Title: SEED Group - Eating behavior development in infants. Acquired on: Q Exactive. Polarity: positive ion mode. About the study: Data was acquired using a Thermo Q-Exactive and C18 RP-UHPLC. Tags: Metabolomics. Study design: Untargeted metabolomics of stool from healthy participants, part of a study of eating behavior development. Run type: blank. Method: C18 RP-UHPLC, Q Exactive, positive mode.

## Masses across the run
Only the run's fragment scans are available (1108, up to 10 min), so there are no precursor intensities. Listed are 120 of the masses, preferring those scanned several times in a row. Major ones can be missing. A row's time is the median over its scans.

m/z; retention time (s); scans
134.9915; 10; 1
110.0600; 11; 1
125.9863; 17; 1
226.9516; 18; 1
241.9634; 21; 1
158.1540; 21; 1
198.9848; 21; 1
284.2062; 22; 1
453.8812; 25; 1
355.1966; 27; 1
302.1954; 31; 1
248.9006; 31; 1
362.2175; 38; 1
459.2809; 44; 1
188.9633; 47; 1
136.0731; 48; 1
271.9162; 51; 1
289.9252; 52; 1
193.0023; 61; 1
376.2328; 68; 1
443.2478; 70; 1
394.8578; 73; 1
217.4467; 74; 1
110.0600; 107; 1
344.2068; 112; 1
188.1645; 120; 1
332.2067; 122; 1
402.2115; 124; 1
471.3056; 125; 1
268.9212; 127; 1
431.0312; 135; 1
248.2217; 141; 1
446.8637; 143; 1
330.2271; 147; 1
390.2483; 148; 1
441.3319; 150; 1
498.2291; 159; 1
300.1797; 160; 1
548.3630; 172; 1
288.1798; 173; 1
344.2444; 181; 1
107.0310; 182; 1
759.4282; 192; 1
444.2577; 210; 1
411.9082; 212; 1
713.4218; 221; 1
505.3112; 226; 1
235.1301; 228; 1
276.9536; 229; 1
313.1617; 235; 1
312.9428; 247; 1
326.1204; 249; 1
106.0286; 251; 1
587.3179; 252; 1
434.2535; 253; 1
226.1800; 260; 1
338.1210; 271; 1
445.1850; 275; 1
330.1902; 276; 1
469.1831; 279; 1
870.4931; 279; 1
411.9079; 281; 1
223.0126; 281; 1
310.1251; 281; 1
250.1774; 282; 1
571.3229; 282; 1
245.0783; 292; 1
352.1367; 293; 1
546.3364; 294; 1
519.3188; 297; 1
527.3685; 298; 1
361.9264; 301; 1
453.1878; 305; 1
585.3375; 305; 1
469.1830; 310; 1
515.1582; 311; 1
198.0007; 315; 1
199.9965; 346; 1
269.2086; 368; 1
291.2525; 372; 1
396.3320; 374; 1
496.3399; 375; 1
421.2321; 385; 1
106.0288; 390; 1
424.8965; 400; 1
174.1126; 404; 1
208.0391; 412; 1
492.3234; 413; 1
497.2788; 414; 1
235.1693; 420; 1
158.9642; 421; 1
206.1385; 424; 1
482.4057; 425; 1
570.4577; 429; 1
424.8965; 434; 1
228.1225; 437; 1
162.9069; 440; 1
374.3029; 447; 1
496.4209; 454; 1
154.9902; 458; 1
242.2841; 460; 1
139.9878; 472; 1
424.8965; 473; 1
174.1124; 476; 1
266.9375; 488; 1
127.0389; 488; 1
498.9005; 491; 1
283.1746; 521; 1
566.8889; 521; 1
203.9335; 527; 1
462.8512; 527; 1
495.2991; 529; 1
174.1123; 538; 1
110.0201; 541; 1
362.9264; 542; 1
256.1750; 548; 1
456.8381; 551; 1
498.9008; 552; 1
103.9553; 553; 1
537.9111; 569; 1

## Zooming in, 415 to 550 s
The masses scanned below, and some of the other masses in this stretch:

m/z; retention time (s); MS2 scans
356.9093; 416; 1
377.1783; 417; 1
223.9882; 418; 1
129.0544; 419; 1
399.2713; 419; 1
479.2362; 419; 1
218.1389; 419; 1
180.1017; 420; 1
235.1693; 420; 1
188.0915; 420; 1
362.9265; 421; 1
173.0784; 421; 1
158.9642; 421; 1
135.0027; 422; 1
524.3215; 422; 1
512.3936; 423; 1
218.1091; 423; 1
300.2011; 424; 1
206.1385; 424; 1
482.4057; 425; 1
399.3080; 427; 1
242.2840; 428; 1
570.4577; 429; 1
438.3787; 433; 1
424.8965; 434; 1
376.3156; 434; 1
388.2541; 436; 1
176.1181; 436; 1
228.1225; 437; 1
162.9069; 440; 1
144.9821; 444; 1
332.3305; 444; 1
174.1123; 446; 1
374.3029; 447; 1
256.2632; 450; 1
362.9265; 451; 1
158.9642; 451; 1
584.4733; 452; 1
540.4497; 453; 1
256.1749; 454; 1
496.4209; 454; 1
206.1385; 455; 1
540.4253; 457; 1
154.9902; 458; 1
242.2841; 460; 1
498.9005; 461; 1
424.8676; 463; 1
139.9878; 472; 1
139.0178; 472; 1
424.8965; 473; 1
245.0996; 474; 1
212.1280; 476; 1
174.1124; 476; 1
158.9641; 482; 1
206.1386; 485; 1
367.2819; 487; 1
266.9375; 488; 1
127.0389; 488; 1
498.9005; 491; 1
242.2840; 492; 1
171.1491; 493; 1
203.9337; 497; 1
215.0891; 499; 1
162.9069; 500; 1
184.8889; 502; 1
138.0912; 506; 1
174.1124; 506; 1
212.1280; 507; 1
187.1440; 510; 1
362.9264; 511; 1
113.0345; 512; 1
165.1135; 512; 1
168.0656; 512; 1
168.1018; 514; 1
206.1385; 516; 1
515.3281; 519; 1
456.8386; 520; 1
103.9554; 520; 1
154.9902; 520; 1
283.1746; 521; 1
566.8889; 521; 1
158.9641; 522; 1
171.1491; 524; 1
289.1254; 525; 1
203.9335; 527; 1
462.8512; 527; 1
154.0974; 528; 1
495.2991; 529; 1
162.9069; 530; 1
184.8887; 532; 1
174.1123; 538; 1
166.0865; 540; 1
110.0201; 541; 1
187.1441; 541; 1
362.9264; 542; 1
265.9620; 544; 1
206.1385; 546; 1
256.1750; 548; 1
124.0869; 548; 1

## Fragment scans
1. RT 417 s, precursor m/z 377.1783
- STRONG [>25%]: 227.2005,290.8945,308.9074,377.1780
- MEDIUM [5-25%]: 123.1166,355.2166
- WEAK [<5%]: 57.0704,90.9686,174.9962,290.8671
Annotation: Tentative composition C15H30NaO9+. Another ion of the same compound would help confirm this. Estimated probability 0.83.
Annotated peaks: 377.1780 = C15H30NaO9+ precursor | 123.1166 = C9H15+ | 57.0704 = C4H9+

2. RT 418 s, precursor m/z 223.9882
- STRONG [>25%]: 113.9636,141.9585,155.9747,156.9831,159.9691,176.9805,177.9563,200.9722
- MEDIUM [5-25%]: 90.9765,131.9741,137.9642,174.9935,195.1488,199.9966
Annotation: Likely inorganic or metal-containing ion. Estimated probability 0.80.

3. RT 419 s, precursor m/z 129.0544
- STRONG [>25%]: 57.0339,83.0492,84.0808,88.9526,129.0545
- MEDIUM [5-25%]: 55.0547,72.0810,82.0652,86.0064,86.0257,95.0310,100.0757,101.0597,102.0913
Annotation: Losses from the precursor: CO to 101.0597, CH2O2 to 83.0492, C2H2O3 to 55.0547. Fragments with one fitting formula: 101.0597 C5H9O2+, 83.0492 C5H7O+, 57.0339 C3H5O+, 55.0547 C4H7+.

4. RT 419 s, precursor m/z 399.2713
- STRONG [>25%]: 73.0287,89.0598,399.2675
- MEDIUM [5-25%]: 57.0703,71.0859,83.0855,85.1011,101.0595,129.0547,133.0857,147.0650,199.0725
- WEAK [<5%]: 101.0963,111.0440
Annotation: Fragments with one fitting formula: 129.0547 C6H9O3+, 111.0440 C6H7O2+, 101.0963 C6H13O+, 89.0598 C4H9O2+, 85.1011 C6H13+, 83.0855 C6H11+, 73.0287 C3H5O2+, 71.0859 C5H11+, 57.0703 C4H9+. Possible markers: 89.0598 (polyethylene glycol unit).

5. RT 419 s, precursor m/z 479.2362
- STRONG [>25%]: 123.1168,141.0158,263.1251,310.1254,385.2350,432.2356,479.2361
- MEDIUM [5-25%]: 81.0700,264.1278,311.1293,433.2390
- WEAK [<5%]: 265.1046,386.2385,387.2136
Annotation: C22H36N2NaO8+; most likely C22H36N2O8 as [M+Na]+. No structure assigned. Estimated probability 0.93. Class: Prenol lipids.
Annotated peaks: 479.2361 = C22H36N2NaO8+ precursor | 385.2350 = C19H33N2O6+ (C3H3NaO2 lost) | 310.1254 = C13H21NNaO6+ | 265.1046 = C12H18NaO5+ | 141.0158 = C4H6NaO4+ | 123.1168 = C9H15+ | 81.0700 = C6H9+

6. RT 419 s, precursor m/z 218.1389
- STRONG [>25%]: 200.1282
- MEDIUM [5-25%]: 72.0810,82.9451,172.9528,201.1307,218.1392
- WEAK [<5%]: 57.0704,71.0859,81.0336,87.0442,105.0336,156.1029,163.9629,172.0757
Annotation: Tentative composition C10H20NO4+. Estimated probability 0.78.
Annotated peaks: 218.1392 = C10H20NO4+ precursor | 200.1282 = C10H18NO3+ (H2O lost) | 105.0336 = C7H5O+ | 87.0442 = C4H7O2+ | 72.0810 = C4H10N+ | 57.0704 = C4H9+

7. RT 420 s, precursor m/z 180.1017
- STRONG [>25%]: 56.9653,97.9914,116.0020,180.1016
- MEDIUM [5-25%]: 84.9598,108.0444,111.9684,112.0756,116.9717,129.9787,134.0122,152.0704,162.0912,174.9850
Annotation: C10H14NO2+; most likely C10H13NO2 as [M+H]+. No structure assigned. Some main peaks are unassigned, so the spectrum may be mixed.

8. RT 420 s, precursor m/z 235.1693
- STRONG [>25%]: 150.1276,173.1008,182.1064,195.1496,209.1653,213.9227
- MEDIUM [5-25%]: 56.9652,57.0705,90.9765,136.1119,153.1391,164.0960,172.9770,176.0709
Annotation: Tentative composition C15H23O2+. Possibly formed in the source. Some main peaks are unassigned, so the spectrum may be mixed.

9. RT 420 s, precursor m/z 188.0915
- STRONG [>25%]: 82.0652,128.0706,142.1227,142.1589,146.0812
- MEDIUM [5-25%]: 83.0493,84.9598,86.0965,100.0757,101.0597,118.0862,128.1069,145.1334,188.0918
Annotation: C8H14NO4+; most likely C8H13NO4 as [M+H]+. No structure assigned. Estimated probability 0.77.
Annotated peaks: 188.0918 = C8H14NO4+ precursor | 146.0812 = C6H12NO3+ (C2H2O lost) | 128.0706 = C6H10NO2+ (C2H4O2 lost) | 118.0862 = C5H12NO2+ (C3H2O2 lost) | 101.0597 = C5H9O2+ (C3H5NO2 lost) | 100.0757 = C5H10NO+ (C3H4O3 lost) | 86.0965 = C5H12N+ | 83.0493 = C5H7O+ | 82.0652 = C5H8N+

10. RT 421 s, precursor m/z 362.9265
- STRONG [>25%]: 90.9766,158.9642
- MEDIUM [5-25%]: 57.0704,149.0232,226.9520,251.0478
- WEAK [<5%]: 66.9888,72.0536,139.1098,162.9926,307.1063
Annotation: Likely salt cluster ion. Estimated probability 0.94.

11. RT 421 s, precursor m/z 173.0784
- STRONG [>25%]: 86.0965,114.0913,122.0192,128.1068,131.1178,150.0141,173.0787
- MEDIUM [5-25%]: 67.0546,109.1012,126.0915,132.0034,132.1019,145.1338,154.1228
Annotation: No annotation.

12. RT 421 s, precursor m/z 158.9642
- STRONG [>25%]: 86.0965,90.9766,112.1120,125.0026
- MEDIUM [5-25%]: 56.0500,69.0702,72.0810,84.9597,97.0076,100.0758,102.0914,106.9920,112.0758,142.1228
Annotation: Unassigned.

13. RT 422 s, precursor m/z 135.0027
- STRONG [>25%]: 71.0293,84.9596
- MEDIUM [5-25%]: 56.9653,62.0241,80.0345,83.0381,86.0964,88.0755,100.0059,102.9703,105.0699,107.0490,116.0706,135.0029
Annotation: Unassigned.

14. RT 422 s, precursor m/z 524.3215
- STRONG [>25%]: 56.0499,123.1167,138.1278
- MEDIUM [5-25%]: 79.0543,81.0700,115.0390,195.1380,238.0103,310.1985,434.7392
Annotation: Tentative composition C28H46NO8+. Estimated probability 0.81.
Annotated peaks: 195.1380 = C12H19O2+ | 138.1278 = C9H16N+ | 123.1167 = C9H15+ | 115.0390 = C5H7O3+ | 81.0700 = C6H9+ | 79.0543 = C6H7+ | 56.0499 = C3H6N+

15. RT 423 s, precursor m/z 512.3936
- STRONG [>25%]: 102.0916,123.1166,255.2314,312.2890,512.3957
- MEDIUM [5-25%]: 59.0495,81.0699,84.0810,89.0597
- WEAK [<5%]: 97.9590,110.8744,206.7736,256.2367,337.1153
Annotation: C29H54NO6+; most likely C29H53NO6 as [M+H]+. No structure assigned. Estimated probability 0.76.
Annotated peaks: 512.3957 = C29H54NO6+ precursor | 312.2890 = C19H38NO2+ | 255.2314 = C16H31O2+ | 123.1166 = C9H15+ | 102.0916 = C5H12NO+ | 84.0810 = C5H10N+ | 81.0699 = C6H9+ | 59.0495 = C3H7O+
Structure candidates for C29H53NO6 [M+H]+, most likely first: CCCCCCCCCCCCCC(=O)OCCN1C(C)(C)CC(OC(=O)CCC(=O)O)CC1(C)C (in silico) 17% | none of these 83%

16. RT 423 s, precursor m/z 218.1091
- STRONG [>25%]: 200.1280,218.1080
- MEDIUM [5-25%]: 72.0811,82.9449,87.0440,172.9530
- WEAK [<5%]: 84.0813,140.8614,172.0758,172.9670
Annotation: Unknown.

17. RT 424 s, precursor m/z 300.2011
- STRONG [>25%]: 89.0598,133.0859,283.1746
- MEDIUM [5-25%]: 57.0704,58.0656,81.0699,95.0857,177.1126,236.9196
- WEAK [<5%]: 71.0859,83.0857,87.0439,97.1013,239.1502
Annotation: Best structure, with high confidence: Hexaethylene glycol, OCCOCCOCCOCCOCCOCCO (C12H26O7, [M+NH4]+). Estimated probability 0.92. Class: Organooxygen compounds.
Annotated peaks: 283.1746 = C12H27O7+ (NH3 lost) | 133.0859 = C6H13O3+ | 97.1013 = C7H13+ | 95.0857 = C7H11+ | 89.0598 = C4H9O2+ | 83.0857 = C6H11+ | 81.0699 = C6H9+ | 57.0704 = C4H9+
Structure candidates for C12H26O7 [M+NH4]+, most likely first: Hexaethylene glycol, OCCOCCOCCOCCOCCOCCO 92% | none of these 8%

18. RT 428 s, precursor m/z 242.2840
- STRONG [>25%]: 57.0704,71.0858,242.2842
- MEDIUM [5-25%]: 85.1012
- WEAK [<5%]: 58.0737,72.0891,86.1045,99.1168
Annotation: The ion is C16H36N+. Estimated probability 1.00. Class: Organonitrogen compounds.
Annotated peaks: 242.2842 = C16H36N+ precursor | 85.1012 = C6H13+ | 71.0858 = C5H11+ | 57.0704 = C4H9+

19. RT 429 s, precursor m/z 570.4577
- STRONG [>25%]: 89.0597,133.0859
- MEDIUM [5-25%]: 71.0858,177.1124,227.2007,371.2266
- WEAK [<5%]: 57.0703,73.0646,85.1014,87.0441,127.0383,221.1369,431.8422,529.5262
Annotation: C29H64NO9+; most likely C29H60O9 as [M+NH4]+. No structure assigned. Estimated probability 0.95. Class: Organooxygen compounds.
Annotated peaks: 371.2266 = C16H35O9+ | 227.2007 = C14H27O2+ | 177.1124 = C8H17O4+ | 133.0859 = C6H13O3+ | 89.0597 = C4H9O2+ | 71.0858 = C5H11+
Structure candidates for C29H60O9 [M+NH4]+, most likely first: CCCCCCCCCCCC(C)OCCOCCOCCOCCOCCOCCOCCOCCO 26% | CCCCCCCCCCCCCOCCOCCOCCOCCOCCOCCOCCOCCO 14% | CCCCCCCCCCC(CC)OCCOCCOCCOCCOCCOCCOCCOCCO (in silico) 4% | CCCCCCC(CCCCCC)OCCOCCOCCOCCOCCOCCOCCOCCO (in silico) 3% | none of these 53%

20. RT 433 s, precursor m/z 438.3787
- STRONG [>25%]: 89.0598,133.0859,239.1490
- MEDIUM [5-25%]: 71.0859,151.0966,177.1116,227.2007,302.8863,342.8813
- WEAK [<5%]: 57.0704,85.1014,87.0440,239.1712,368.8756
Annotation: C23H52NO6+; most likely C23H48O6 as [M+NH4]+. No structure assigned. Estimated probability 0.92. Class: Organooxygen compounds.
Annotated peaks: 239.1490 = C10H23O6+ | 227.2007 = C14H27O2+ | 151.0966 = C6H15O4+ | 71.0859 = C5H11+ | 57.0704 = C4H9+

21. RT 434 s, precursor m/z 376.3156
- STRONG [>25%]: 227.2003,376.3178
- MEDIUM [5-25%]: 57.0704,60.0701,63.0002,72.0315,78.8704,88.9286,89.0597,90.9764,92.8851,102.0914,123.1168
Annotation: Fragments with one fitting formula: 123.1168 C9H15+, 102.0914 C5H12NO+, 89.0597 C4H9O2+, 57.0704 C4H9+. Possible markers: 89.0597 (polyethylene glycol unit). Formula candidates: C19H42N3O4+ 0.08.

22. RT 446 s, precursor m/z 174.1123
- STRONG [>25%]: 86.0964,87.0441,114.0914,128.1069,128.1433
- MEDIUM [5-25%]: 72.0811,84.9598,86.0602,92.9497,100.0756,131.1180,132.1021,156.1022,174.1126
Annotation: C8H16NO3+; most likely C8H15NO3 as [M+H]+. No structure assigned. Estimated probability 0.97. Class: Carboxylic acids and derivatives.
Annotated peaks: 174.1126 = C8H16NO3+ precursor | 156.1022 = C8H14NO2+ (H2O lost) | 132.1021 = C6H14NO2+ (C2H2O lost) | 128.1069 = C7H14NO+ (CH2O2 lost) | 114.0914 = C6H12NO+ (C2H4O2 lost) | 100.0756 = C5H10NO+ (C3H6O2 lost) | 87.0441 = C4H7O2+ (C4H9NO lost) | 86.0964 = C5H12N+ (C3H4O3 lost) | 86.0602 = C4H8NO+ (C4H8O2 lost) | 72.0811 = C4H10N+
Structure candidates for C8H15NO3 [M+H]+, most likely first: N-acetyl-l-leucine, CC(=O)NC(CC(C)C)C(=O)O 29% | N-Acetyl-allo-isoleucine, CCC(C)C(NC(C)=O)C(=O)O 7% | N-acetyl-d-norleucine, CCCCC(NC(C)=O)C(=O)O 4% | none of these 60%

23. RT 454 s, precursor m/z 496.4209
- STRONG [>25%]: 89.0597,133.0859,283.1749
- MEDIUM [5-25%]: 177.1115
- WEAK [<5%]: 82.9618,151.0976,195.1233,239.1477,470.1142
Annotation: C26H58NO7+; most likely C26H54O7 as [M+NH4]+. No structure assigned. Estimated probability 0.92. Class: Organooxygen compounds.
Annotated peaks: 283.1749 = C12H27O7+

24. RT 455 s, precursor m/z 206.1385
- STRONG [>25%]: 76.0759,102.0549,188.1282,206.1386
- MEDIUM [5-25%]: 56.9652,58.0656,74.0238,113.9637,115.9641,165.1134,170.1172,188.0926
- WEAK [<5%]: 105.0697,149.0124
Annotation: Formula C9H19NO4, ion [M+H]+. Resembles Dexpanthenol (CC(C)(CO)C(O)C(=O)NCCCO) but not peak for peak; possibly an isomer. Belongs to Lipids and lipid-like molecules / Fatty Acyls.
Annotated peaks: 206.1386 = C9H20NO4+ precursor | 188.1282 = C9H18NO3+ (H2O lost) | 170.1172 = C9H16NO2+ (2 H2O lost) | 102.0549 = C4H8NO2+ | 76.0759 = C3H10NO+ | 74.0238 = C2H4NO2+ | 58.0656 = C3H8N+

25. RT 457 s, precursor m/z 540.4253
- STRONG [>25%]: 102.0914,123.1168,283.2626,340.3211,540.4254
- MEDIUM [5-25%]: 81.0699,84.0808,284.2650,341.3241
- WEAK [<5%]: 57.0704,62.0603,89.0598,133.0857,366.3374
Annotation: C31H58NO6+; most likely C31H57NO6 as [M+H]+. No structure assigned. Estimated probability 0.95. Class: Fatty Acyls.
Annotated peaks: 540.4254 = C31H58NO6+ precursor | 340.3211 = C21H42NO2+ | 283.2626 = C18H35O2+ | 123.1168 = C9H15+ | 102.0914 = C5H12NO+ | 84.0808 = C5H10N+ | 81.0699 = C6H9+ | 62.0603 = C2H8NO+
Structure candidates for C31H57NO6 [M+H]+, most likely first: CCCCCCCCCCCCCCCC(=O)OCCN1C(C)(C)CC(OC(=O)CCC(=O)O)CC1(C)C (in silico) 23% | none of these 77%

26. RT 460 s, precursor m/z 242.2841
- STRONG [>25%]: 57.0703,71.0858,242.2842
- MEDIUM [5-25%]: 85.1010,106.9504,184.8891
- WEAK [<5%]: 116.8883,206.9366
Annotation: The ion is C16H36N+. Estimated probability 1.00. Class: Organonitrogen compounds.
Annotated peaks: 242.2842 = C16H36N+ precursor | 85.1010 = C6H13+ | 71.0858 = C5H11+ | 57.0703 = C4H9+

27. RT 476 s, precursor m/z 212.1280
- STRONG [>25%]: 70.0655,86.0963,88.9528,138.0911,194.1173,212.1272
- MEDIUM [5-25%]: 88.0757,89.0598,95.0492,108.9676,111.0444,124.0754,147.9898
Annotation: C11H18NO3+; most likely C11H17NO3 as [M+H]+. No structure assigned. Estimated probability 0.88. Class: Carboxylic acids and derivatives.
Annotated peaks: 212.1272 = C11H18NO3+ precursor | 194.1173 = C11H16NO2+ (H2O lost) | 138.0911 = C8H12NO+ (C3H6O2 lost) | 124.0754 = C7H10NO+ (C4H8O2 lost) | 111.0444 = C6H7O2+ | 95.0492 = C6H7O+ | 88.0757 = C4H10NO+ | 86.0963 = C5H12N+ | 70.0655 = C4H8N+
Structure candidates for C11H17NO3 [M+H]+, most likely first: isoproterenol, CC(C)NCC(O)c1ccc(O)c(O)c1 13% | 2-[[(2E,4E)-hexa-2,4-dienoyl]amino]pentanoic acid, CC=CC=CC(=O)NC(CCC)C(=O)O 4% | 2-[[(2E,4E)-hexa-2,4-dienoyl]amino]-3-methylbutanoic acid, CC=CC=CC(=O)NC(C(=O)O)C(C)C 3% | none of these 80%

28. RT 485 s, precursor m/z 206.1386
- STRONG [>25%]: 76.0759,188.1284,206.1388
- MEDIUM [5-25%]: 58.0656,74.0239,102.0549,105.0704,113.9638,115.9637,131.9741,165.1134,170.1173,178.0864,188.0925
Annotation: Formula C9H19NO4, ion [M+H]+. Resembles Dexpanthenol (CC(C)(CO)C(O)C(=O)NCCCO) but not peak for peak; possibly an isomer. Class: Fatty Acyls.
Annotated peaks: 206.1388 = C9H20NO4+ precursor | 188.1284 = C9H18NO3+ (H2O lost) | 170.1173 = C9H16NO2+ (2 H2O lost) | 102.0549 = C4H8NO2+ | 76.0759 = C3H10NO+ | 74.0239 = C2H4NO2+ | 58.0656 = C3H8N+

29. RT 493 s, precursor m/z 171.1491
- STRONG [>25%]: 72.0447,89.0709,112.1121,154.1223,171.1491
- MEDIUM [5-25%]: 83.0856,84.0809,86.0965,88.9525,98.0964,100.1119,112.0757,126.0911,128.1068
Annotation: C9H19N2O+; most likely C9H18N2O as [M+H]+. No structure assigned. Estimated probability 0.89.
Annotated peaks: 171.1491 = C9H19N2O+ precursor | 154.1223 = C9H16NO+ (NH3 lost) | 128.1068 = C7H14NO+ (C2H5N lost) | 126.0911 = C7H12NO+ (C2H7N lost) | 112.1121 = C7H14N+ (C2H5NO lost) | 112.0757 = C6H10NO+ (C3H9N lost) | 100.1119 = C6H14N+ (C3H5NO lost) | 98.0964 = C6H12N+ (C3H7NO lost) | 89.0709 = C3H9N2O+ (C6H10 lost) | 86.0965 = C5H12N+ (C4H7NO lost) | 84.0809 = C5H10N+ (C4H9NO lost) | 83.0856 = C6H11+ (C3H8N2O lost) | 72.0447 = C3H6NO+ (C6H13N lost)

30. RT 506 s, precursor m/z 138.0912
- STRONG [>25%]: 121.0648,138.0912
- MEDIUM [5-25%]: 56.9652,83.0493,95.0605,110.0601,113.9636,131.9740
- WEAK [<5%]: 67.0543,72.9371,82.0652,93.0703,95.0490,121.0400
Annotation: The ion is C8H12NO+. Estimated probability 1.00.
Annotated peaks: 138.0912 = C8H12NO+ precursor | 121.0648 = C8H9O+ (NH3 lost) | 110.0601 = C6H8NO+ (C2H4 lost) | 95.0490 = C6H7O+ (C2H5N lost) | 93.0703 = C7H9+ (CH3NO lost) | 83.0493 = C5H7O+ (C3H5N lost) | 82.0652 = C5H8N+ (C3H4O lost) | 67.0543 = C5H7+ (C3H5NO lost)

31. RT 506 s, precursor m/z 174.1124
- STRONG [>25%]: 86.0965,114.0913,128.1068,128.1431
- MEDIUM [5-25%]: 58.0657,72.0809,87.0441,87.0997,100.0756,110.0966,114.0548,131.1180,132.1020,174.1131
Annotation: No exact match. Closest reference: 3-hydroxypentanoyl valine, CCC(O)CC(=O)NC(C(=O)O)C(C)C ([M+H]+ 218.1387), shifted by -44.0262 (-C2H4O). Ion C8H16NO3+, neutral C8H15NO3. The link is tentative.
Annotated peaks: 174.1131 = C8H16NO3+ precursor | 132.1020 = C6H14NO2+ (C2H2O lost) | 128.1068 = C7H14NO+ (CH2O2 lost) | 114.0913 = C6H12NO+ (C2H4O2 lost) | 110.0966 = C7H12N+ (CH2O2 + H2O lost) | 100.0756 = C5H10NO+ (C3H6O2 lost) | 87.0441 = C4H7O2+ (C4H9NO lost) | 86.0965 = C5H12N+ (C3H4O3 lost) | 72.0809 = C4H10N+

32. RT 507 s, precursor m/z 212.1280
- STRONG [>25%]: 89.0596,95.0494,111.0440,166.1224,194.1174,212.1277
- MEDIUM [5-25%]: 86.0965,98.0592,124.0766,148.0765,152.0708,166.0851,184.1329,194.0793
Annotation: C11H18NO3+; most likely C11H17NO3 as [M+H]+. No structure assigned. Estimated probability 0.72.
Annotated peaks: 212.1277 = C11H18NO3+ precursor | 194.1174 = C11H16NO2+ (H2O lost) | 184.1329 = C10H18NO2+ (CO lost) | 166.1224 = C10H16NO+ (CH2O2 lost) | 152.0708 = C8H10NO2+ (C3H8O lost) | 148.0765 = C9H10NO+ | 124.0766 = C7H10NO+ (C4H8O2 lost) | 111.0440 = C6H7O2+ | 98.0592 = C5H8NO+ | 95.0494 = C6H7O+ | 86.0965 = C5H12N+
Structure candidates for C11H17NO3 [M+H]+, most likely first: 2-[[(2E,4E)-hexa-2,4-dienoyl]amino]-3-methylbutanoic acid, CC=CC=CC(=O)NC(C(=O)O)C(C)C 16% | 2-[[(2E,4E)-hexa-2,4-dienoyl]amino]pentanoic acid, CC=CC=CC(=O)NC(CCC)C(=O)O 3% | 2,5-dihydroxy-5-methyl-3-piperidin-1-ylcyclopent-2-en-1-one, CC1(O)CC(N2CCCCC2)=C(O)C1=O 3% | none of these 78%

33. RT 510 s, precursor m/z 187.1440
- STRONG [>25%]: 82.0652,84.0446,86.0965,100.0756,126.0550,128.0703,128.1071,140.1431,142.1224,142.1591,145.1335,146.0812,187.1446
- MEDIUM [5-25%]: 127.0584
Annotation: C9H19N2O2+; most likely C9H18N2O2 as [M+H]+. No structure assigned. Estimated probability 0.93. Class: Carboxylic acids and derivatives.
Annotated peaks: 187.1446 = C9H19N2O2+ precursor | 145.1335 = C7H17N2O+ (C2H2O lost) | 142.1224 = C8H16NO+ (CH3NO lost) | 128.1071 = C7H14NO+ (C2H5NO lost) | 128.0703 = C6H10NO2+ (C3H9N lost) | 100.0756 = C5H10NO+ (C4H9NO lost) | 86.0965 = C5H12N+ | 84.0446 = C4H6NO+ | 82.0652 = C5H8N+
Structure candidates for C9H18N2O2 [M+H]+, most likely first: N-(5-acetamidopentyl)acetamide, CC(=O)NCCCCCNC(C)=O 23% | none of these 77%

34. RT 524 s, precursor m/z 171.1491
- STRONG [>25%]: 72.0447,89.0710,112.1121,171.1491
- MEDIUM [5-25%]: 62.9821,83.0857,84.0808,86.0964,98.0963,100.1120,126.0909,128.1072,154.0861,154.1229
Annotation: C9H19N2O+; most likely C9H18N2O as [M+H]+. No structure assigned. Estimated probability 0.81.
Annotated peaks: 171.1491 = C9H19N2O+ precursor | 154.1229 = C9H16NO+ (NH3 lost) | 128.1072 = C7H14NO+ (C2H5N lost) | 126.0909 = C7H12NO+ (C2H7N lost) | 112.1121 = C7H14N+ (C2H5NO lost) | 100.1120 = C6H14N+ (C3H5NO lost) | 98.0963 = C6H12N+ (C3H7NO lost) | 89.0710 = C3H9N2O+ (C6H10 lost) | 86.0964 = C5H12N+ (C4H7NO lost) | 84.0808 = C5H10N+ (C4H9NO lost) | 83.0857 = C6H11+ (C3H8N2O lost) | 72.0447 = C3H6NO+ (C6H13N lost)

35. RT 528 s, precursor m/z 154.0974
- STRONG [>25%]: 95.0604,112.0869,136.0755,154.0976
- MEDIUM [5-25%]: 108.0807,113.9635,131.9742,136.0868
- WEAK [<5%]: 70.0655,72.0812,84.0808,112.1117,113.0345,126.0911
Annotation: C7H12N3O+; most likely C7H11N3O as [M+H]+. No structure assigned. Estimated probability 1.00.
Annotated peaks: 154.0976 = C7H12N3O+ precursor | 136.0868 = C7H10N3+ (H2O lost) | 112.0869 = C5H10N3+ (C2H2O lost) | 95.0604 = C5H7N2+ (C2H5NO lost)
Structure candidates for C7H11N3O [M+H]+, most likely first: N-Acetylhistamine, CC(=O)NCCc1c[nH]cn1 36% | none of these 64%

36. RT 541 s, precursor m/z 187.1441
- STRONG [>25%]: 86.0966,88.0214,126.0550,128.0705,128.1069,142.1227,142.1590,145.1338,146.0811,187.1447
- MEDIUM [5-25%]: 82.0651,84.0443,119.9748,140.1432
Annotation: C9H19N2O2+; most likely C9H18N2O2 as [M+H]+. No structure assigned. Estimated probability 0.93. Class: Carboxylic acids and derivatives.
Annotated peaks: 187.1447 = C9H19N2O2+ precursor | 145.1338 = C7H17N2O+ (C2H2O lost) | 142.1227 = C8H16NO+ (CH3NO lost) | 128.1069 = C7H14NO+ (C2H5NO lost) | 128.0705 = C6H10NO2+ (C3H9N lost) | 86.0966 = C5H12N+ | 84.0443 = C4H6NO+ | 82.0651 = C5H8N+
Structure candidates for C9H18N2O2 [M+H]+, most likely first: N-(5-acetamidopentyl)acetamide, CC(=O)NCCCCCNC(C)=O 23% | none of these 77%

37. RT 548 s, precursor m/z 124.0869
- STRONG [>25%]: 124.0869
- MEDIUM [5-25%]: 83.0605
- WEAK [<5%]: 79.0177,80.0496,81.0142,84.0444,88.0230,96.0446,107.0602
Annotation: The ion is C6H10N3+. Estimated probability 1.00. Class: Diazines.
Annotated peaks: 124.0869 = C6H10N3+ precursor | 107.0602 = C6H7N2+ (NH3 lost) | 83.0605 = C4H7N2+ (C2H3N lost) | 80.0496 = C5H6N+ (CH4N2 lost)

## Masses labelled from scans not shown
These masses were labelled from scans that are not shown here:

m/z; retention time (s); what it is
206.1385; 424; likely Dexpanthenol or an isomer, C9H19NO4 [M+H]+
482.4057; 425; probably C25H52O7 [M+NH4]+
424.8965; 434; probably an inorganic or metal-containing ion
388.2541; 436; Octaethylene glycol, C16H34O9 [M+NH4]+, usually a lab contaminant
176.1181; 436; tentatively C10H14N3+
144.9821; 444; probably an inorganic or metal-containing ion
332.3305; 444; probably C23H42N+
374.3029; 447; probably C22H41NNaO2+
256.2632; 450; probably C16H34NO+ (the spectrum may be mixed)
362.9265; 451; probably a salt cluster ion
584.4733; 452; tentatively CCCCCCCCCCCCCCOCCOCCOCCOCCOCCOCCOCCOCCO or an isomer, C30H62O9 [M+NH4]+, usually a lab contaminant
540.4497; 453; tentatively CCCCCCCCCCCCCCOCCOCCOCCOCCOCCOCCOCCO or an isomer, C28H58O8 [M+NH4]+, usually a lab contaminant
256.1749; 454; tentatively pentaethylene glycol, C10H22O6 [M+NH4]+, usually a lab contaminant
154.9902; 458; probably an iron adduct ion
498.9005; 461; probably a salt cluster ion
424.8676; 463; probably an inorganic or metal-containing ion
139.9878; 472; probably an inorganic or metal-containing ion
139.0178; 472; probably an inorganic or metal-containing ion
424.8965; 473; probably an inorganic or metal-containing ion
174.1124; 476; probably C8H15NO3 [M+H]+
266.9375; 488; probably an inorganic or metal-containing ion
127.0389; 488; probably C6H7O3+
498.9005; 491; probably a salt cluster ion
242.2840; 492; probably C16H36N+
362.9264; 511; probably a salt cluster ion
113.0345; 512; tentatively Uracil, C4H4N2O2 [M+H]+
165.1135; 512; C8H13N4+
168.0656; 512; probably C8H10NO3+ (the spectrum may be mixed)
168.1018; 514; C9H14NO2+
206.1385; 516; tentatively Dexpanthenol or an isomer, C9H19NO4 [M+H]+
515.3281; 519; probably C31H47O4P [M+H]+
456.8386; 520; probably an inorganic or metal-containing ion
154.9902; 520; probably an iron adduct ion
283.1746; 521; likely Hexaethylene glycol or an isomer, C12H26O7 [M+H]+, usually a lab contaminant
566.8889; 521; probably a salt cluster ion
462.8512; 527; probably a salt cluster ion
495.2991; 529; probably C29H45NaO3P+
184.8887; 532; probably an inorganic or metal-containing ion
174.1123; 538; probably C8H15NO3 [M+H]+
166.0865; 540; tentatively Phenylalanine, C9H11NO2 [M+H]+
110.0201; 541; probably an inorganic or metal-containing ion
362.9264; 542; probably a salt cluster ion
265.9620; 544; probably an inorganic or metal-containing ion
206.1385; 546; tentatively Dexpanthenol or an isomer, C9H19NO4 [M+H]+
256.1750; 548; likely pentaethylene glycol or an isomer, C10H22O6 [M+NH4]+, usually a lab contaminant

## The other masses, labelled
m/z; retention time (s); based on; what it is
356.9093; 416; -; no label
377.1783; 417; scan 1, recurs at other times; tentatively C15H30NaO9+ (perhaps background, or a peak's tail)
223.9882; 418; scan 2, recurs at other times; probably an inorganic or metal-containing ion (perhaps background, or a peak's tail)
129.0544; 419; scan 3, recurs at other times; no label (perhaps background, or a peak's tail)
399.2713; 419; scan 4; no label
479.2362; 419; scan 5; probably C22H36N2O8 [M+Na]+
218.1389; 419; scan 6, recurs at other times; tentatively C10H20NO4+ (perhaps background, or a peak's tail)
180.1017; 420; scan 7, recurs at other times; probably C10H13NO2 [M+H]+ (the spectrum may be mixed) (perhaps background, or a peak's tail)
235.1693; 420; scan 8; tentatively C15H23O2+ (the spectrum may be mixed)
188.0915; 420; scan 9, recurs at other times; probably C8H13NO4 [M+H]+ (perhaps background, or a peak's tail)
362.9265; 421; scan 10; probably a salt cluster ion
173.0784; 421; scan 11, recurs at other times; no label (perhaps background, or a peak's tail)
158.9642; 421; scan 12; no label
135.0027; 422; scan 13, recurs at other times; no label (perhaps background, or a peak's tail)
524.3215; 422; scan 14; tentatively C28H46NO8+
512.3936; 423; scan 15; probably C29H53NO6 [M+H]+
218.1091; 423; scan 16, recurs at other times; no label (perhaps background, or a peak's tail)
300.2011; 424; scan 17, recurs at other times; Hexaethylene glycol, C12H26O7 [M+NH4]+, usually a lab contaminant (perhaps background, or a peak's tail)
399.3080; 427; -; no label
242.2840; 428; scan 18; C16H36N+
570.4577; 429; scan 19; probably C29H60O9 [M+NH4]+
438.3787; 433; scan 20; probably C23H48O6 [M+NH4]+
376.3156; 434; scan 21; no label
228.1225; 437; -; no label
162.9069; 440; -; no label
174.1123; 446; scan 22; probably C8H15NO3 [M+H]+
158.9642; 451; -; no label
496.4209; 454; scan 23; probably C26H54O7 [M+NH4]+
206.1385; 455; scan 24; tentatively Dexpanthenol or an isomer, C9H19NO4 [M+H]+
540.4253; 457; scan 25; probably C31H57NO6 [M+H]+
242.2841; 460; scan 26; C16H36N+
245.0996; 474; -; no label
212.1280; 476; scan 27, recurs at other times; probably C11H17NO3 [M+H]+ (perhaps background, or a peak's tail)
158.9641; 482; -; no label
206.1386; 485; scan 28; tentatively Dexpanthenol or an isomer, C9H19NO4 [M+H]+
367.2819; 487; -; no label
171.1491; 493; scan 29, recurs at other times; probably C9H18N2O [M+H]+ (perhaps background, or a peak's tail)
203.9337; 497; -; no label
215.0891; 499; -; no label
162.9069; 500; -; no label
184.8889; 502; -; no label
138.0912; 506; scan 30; C8H12NO+
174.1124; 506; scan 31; probably C8H15NO3 [M+H]+
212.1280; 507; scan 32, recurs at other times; probably C11H17NO3 [M+H]+ (perhaps background, or a peak's tail)
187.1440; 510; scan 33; probably C9H18N2O2 [M+H]+
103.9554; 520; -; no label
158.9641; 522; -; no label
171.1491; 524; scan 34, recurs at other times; probably C9H18N2O [M+H]+ (perhaps background, or a peak's tail)
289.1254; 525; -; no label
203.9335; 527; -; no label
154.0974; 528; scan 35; probably C7H11N3O [M+H]+
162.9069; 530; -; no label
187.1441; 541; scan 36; probably C9H18N2O2 [M+H]+
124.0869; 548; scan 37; C6H10N3+